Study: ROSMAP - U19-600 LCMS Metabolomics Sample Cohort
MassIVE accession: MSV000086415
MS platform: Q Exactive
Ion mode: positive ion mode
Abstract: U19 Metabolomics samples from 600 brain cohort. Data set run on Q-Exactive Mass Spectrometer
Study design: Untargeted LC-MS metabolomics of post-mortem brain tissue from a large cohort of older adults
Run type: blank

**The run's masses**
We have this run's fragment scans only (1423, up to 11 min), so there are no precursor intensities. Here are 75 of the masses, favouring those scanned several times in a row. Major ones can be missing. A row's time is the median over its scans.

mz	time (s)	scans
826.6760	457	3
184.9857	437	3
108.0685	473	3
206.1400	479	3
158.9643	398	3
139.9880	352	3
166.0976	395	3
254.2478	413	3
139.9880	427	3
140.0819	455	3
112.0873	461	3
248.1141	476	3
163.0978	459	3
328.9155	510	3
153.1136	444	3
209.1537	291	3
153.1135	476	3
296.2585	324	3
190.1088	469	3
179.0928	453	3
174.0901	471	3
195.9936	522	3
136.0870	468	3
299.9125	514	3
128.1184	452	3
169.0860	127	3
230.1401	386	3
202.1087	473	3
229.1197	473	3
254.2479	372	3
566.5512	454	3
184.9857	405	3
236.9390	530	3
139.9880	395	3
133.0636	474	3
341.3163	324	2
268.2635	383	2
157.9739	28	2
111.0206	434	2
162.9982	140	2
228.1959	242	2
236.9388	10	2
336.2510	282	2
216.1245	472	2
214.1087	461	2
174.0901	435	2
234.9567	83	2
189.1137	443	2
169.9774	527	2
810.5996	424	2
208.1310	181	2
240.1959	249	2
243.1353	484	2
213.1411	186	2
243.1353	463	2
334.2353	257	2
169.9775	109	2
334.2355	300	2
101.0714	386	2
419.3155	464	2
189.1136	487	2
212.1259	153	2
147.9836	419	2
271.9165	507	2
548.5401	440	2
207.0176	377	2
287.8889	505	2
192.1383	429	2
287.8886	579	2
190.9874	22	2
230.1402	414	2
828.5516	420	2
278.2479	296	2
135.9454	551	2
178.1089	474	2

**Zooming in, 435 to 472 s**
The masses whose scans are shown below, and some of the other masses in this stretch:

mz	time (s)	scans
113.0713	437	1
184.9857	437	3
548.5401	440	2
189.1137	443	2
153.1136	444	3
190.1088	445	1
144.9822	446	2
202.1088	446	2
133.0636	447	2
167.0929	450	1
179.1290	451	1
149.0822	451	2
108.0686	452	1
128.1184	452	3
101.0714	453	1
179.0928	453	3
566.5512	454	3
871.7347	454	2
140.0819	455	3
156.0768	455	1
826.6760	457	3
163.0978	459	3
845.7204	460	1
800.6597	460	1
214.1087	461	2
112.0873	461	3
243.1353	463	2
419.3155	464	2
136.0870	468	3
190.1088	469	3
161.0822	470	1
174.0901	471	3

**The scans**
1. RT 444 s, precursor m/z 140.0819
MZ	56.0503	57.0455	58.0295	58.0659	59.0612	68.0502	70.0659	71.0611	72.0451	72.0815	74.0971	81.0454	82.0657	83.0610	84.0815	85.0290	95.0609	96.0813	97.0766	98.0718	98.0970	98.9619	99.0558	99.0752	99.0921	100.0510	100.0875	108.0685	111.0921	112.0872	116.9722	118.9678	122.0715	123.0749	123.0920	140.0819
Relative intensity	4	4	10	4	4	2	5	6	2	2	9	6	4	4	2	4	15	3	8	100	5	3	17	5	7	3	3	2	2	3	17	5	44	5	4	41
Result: C6H10N3O+; most likely C6H9N3O as [M+H]+. No structure assigned.
Annotated peaks:
- 57.0455 = C2H5N2+ (loss of C4H5NO)
- 58.0295 = C2H4NO+ (loss of C4H6N2)
- 70.0659 = C4H8N+ (loss of C2H2N2O)
- 71.0611 = C3H7N2+ (loss of C3H3NO)
- 81.0454 = C4H5N2+ (loss of C2H5NO)
- 82.0657 = C5H8N+ (loss of CH2N2O)
- 83.0610 = C4H7N2+ (loss of C2H3NO)
- 95.0609 = C5H7N2+ (loss of CH3NO)
- 97.0766 = C5H9N2+ (loss of HNCO)
- 98.0718 = C4H8N3+ (loss of C2H2O)
- 99.0558 = C4H7N2O+ (loss of C2H3N)
- 122.0715 = C6H8N3+ (loss of H2O)
- 140.0819 = C6H10N3O+ precursor

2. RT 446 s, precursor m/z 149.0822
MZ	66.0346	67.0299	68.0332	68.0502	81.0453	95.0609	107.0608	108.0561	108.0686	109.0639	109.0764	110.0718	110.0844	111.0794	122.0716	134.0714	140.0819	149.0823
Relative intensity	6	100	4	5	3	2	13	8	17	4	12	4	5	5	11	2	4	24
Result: C7H9N4+; most likely C7H8N4 as [M+H]+. No structure assigned.
Annotated peaks:
- 66.0346 = C4H4N+ (loss of C3H5N3)
- 67.0299 = C3H3N2+ (loss of C4H6N2)
- 68.0502 = C4H6N+ (loss of C3H3N3)
- 107.0608 = C6H7N2+ (loss of CH2N2)
- 108.0561 = C5H6N3+ (loss of C2H3N)
- 108.0686 = C6H8N2+•
- 109.0764 = C6H9N2+ (loss of CN2)
- 110.0718 = C5H8N3+ (loss of C2HN)
- 122.0716 = C6H8N3+ (loss of HCN)
- 149.0823 = C7H9N4+ precursor
Ranked candidates for C7H8N4 [M+H]+:
- 22% (2,6-dimethylpyrimidin-4-yl)cyanamide, Cc1cc(NC#N)nc(C)n1
- 14% (4,6-Dimethylpyrimidin-2-yl)cyanamide, Cc1cc(C)nc(NC#N)n1
- 10% 5,7-dimethyl-[1,2,4]triazolo[1,5-a]pyrimidine, Cc1cc(C)n2ncnc2n1
- 54% none of these

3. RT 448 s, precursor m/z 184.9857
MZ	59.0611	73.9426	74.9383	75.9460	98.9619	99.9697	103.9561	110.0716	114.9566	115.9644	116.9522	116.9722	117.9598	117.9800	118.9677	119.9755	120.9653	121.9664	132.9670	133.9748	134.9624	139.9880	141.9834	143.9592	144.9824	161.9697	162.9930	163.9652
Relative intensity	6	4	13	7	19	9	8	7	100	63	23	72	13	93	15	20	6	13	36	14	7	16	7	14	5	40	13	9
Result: Likely inorganic or metal-containing ion. A better scan would help confirm this.

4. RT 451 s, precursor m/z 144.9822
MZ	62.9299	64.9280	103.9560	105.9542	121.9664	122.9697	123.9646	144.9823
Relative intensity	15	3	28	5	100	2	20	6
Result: Likely inorganic or metal-containing ion.

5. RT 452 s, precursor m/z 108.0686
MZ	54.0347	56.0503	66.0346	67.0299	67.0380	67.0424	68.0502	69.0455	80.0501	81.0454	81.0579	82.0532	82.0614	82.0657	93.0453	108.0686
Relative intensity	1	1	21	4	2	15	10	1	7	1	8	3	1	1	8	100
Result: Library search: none. No confident formula. Neutral losses: HCN to 81.0579.

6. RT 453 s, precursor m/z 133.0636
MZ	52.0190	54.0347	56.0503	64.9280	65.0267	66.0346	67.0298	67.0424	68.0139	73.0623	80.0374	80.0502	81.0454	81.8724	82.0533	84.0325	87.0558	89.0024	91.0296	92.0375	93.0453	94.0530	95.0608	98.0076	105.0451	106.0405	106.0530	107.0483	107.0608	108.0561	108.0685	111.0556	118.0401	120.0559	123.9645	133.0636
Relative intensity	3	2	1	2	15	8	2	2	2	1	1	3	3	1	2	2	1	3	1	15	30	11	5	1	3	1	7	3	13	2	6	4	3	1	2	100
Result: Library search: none. No confident formula. Neutral losses: HCN to 106.0530.

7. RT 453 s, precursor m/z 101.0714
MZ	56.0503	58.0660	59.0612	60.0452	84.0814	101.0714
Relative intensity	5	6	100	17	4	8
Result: C4H9N2O+; most likely C4H8N2O as [M+H]+. No structure assigned.
Annotated peaks:
- 56.0503 = C3H6N+ (loss of CH3NO)
- 58.0660 = C3H8N+ (loss of HNCO)
- 59.0612 = C2H7N2+ (loss of C2H2O)
- 60.0452 = C2H6NO+ (loss of C2H3N)
- 101.0714 = C4H9N2O+ precursor

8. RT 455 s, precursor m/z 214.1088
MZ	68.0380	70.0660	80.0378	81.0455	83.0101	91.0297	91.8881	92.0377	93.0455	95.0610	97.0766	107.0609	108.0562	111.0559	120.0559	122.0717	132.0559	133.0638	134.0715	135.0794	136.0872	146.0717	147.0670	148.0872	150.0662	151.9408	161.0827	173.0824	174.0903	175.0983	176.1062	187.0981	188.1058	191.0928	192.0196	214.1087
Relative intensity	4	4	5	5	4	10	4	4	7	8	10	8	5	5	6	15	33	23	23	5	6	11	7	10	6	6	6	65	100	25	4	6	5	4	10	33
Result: Composition C11H12N5+; not identified further. A better scan would help confirm this.
Annotated peaks:
- 70.0660 = C4H8N+
- 81.0455 = C4H5N2+
- 91.0297 = C5H3N2+
- 93.0455 = C5H5N2+
- 95.0610 = C5H7N2+
- 97.0766 = C5H9N2+
- 107.0609 = C6H7N2+
- 108.0562 = C5H6N3+
- 120.0559 = C6H6N3+ (loss of C5H6N2)
- 122.0717 = C6H8N3+ (loss of C5H4N2)
- 132.0559 = C7H6N3+ (loss of C4H6N2)
- 133.0638 = C7H7N3+•
- 134.0715 = C7H8N3+ (loss of C4H4N2)
- 136.0872 = C7H10N3+ (loss of C4H2N2)
- 146.0717 = C8H8N3+ (loss of C3H4N2)
- 147.0670 = C7H7N4+ (loss of C4H5N)
- 148.0872 = C8H10N3+ (loss of C3H2N2)
- 161.0827 = C8H9N4+ (loss of C3H3N)
- 173.0824 = C9H9N4+ (loss of C2H3N)
- 174.0903 = C9H10N4+•
- 175.0983 = C9H11N4+ (loss of C2HN)
- 187.0981 = C10H11N4+ (loss of HCN)
- 214.1087 = C11H12N5+ precursor

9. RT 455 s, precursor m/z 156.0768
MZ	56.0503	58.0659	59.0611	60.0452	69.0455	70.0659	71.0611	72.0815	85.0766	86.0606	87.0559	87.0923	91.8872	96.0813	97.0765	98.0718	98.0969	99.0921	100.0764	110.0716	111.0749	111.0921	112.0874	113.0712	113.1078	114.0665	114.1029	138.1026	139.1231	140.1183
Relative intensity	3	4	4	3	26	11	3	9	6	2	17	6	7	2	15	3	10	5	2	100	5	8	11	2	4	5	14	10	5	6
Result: Tentatively histidine, NC(Cc1c[nH]cn1)C(=O)O (C6H9N3O2, [M+H]+).
Annotated peaks:
- 69.0455 = C3H5N2+ (loss of C3H5NO2)
- 70.0659 = C4H8N+ (loss of C2H2N2O2)
- 72.0815 = C4H10N+ (loss of C2N2O2)
- 85.0766 = C4H9N2+ (loss of C2HNO2)
- 87.0559 = C3H7N2O+ (loss of C3H3NO)
- 97.0765 = C5H9N2+ (loss of CHNO2)
- 110.0716 = C5H8N3+ (loss of CH2O2)
- 112.0874 = C5H10N3+ (loss of CO2)
- 114.0665 = C4H8N3O+ (loss of C2H2O)
Ranked candidates for C6H9N3O2 [M+H]+:
- 63% histidine, NC(Cc1c[nH]cn1)C(=O)O
- 37% none of these

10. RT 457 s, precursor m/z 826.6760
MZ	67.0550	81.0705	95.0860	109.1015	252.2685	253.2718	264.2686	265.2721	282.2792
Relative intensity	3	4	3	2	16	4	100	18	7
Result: Likely the lipid HexCer 42:2;O3 (C48H91NO9, [M+H]+).
Annotated peaks:
- 252.2685 = C17H34N+
- 264.2686 = C18H34N+
- 282.2792 = C18H36NO+

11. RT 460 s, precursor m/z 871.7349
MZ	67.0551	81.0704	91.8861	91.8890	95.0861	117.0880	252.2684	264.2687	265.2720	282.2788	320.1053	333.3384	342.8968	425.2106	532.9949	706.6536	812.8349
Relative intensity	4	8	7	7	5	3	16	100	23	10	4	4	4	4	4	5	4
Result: Ion formula probably C50H99N2O9+.
Annotated peaks:
- 81.0704 = C6H9+
- 95.0861 = C7H11+
- 252.2684 = C17H34N+
- 264.2687 = C18H34N+

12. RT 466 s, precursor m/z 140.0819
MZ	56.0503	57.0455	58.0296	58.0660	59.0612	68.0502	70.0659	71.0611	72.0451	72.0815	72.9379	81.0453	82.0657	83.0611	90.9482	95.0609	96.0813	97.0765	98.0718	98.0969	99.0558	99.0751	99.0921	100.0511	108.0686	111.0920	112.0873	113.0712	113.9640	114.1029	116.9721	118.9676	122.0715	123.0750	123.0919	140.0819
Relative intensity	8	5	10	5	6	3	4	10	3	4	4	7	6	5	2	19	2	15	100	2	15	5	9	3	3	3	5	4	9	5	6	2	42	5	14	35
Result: C6H10N3O+; most likely C6H9N3O as [M+H]+. No structure assigned.
Annotated peaks:
- 56.0503 = C3H6N+ (loss of C3H4N2O)
- 57.0455 = C2H5N2+ (loss of C4H5NO)
- 58.0296 = C2H4NO+ (loss of C4H6N2)
- 58.0660 = C3H8N+ (loss of C3H2N2O)
- 59.0612 = C2H7N2+ (loss of C4H3NO)
- 71.0611 = C3H7N2+ (loss of C3H3NO)
- 72.0815 = C4H10N+ (loss of C2N2O)
- 81.0453 = C4H5N2+ (loss of C2H5NO)
- 82.0657 = C5H8N+ (loss of CH2N2O)
- 83.0611 = C4H7N2+ (loss of C2H3NO)
- 95.0609 = C5H7N2+ (loss of CH3NO)
- 97.0765 = C5H9N2+ (loss of HNCO)
- 98.0718 = C4H8N3+ (loss of C2H2O)
- 99.0558 = C4H7N2O+ (loss of C2H3N)
- 112.0873 = C5H10N3+ (loss of CO)
- 122.0715 = C6H8N3+ (loss of H2O)
- 140.0819 = C6H10N3O+ precursor

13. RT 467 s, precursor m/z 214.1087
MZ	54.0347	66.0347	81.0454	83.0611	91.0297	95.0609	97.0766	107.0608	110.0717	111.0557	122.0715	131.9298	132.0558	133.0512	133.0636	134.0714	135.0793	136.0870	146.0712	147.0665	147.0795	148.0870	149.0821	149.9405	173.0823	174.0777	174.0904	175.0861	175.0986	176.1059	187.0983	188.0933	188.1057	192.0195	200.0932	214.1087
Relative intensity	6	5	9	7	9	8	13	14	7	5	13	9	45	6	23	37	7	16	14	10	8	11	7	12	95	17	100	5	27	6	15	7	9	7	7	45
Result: Composition C11H12N5+; not identified further. A better scan would help confirm this.
Annotated peaks:
- 54.0347 = C3H4N+
- 66.0347 = C4H4N+
- 81.0454 = C4H5N2+
- 83.0611 = C4H7N2+
- 91.0297 = C5H3N2+
- 95.0609 = C5H7N2+
- 97.0766 = C5H9N2+
- 107.0608 = C6H7N2+
- 110.0717 = C5H8N3+
- 122.0715 = C6H8N3+ (loss of C5H4N2)
- 132.0558 = C7H6N3+ (loss of C4H6N2)
- 133.0512 = C6H5N4+ (loss of C5H7N)
- 133.0636 = C7H7N3+•
- 134.0714 = C7H8N3+ (loss of C4H4N2)
- 136.0870 = C7H10N3+ (loss of C4H2N2)
- 146.0712 = C8H8N3+ (loss of C3H4N2)
- 147.0665 = C7H7N4+ (loss of C4H5N)
- 148.0870 = C8H10N3+ (loss of C3H2N2)
- 149.0821 = C7H9N4+ (loss of C4H3N)
- 173.0823 = C9H9N4+ (loss of C2H3N)
- 174.0777 = C8H8N5+ (loss of C3H4)
- 174.0904 = C9H10N4+•
- 175.0986 = C9H11N4+ (loss of C2HN)
- 187.0983 = C10H11N4+ (loss of HCN)
- 188.0933 = C9H10N5+ (loss of C2H2)
- 200.0932 = C10H10N5+ (loss of CH2)
- 214.1087 = C11H12N5+ precursor

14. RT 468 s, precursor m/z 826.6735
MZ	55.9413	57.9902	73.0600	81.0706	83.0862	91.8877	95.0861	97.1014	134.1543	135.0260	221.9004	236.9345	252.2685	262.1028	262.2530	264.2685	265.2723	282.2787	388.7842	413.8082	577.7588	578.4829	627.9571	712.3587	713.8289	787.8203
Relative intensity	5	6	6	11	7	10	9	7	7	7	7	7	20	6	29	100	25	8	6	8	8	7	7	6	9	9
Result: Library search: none. No confident formula.

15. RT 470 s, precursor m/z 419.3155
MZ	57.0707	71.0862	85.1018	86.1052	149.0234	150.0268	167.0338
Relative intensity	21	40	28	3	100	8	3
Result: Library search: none. No confident formula.

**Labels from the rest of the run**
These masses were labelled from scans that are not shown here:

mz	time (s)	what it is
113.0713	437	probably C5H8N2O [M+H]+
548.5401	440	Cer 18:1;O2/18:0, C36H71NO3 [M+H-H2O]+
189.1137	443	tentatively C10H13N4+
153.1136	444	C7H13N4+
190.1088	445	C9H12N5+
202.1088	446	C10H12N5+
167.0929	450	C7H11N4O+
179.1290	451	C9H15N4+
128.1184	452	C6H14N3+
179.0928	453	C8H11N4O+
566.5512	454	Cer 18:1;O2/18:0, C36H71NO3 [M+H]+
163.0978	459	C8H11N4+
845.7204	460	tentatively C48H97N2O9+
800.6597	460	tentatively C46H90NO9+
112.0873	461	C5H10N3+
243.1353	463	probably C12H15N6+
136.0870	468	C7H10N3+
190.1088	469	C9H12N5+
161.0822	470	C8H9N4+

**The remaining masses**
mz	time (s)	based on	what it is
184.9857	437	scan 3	probably an inorganic or metal-containing ion
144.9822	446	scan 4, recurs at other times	probably an inorganic or metal-containing ion (perhaps background, or a peak's tail)
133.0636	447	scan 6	no label
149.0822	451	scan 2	probably C7H8N4 [M+H]+
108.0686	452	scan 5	no label
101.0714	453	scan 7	probably C4H8N2O [M+H]+
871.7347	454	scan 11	tentatively C50H99N2O9+
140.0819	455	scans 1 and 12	probably C6H9N3O [M+H]+
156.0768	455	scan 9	tentatively histidine, C6H9N3O2 [M+H]+
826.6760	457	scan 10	likely HexCer 42:2;O3, C48H91NO9 [M+H]+
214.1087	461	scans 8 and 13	probably C11H12N5+
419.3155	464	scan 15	no label
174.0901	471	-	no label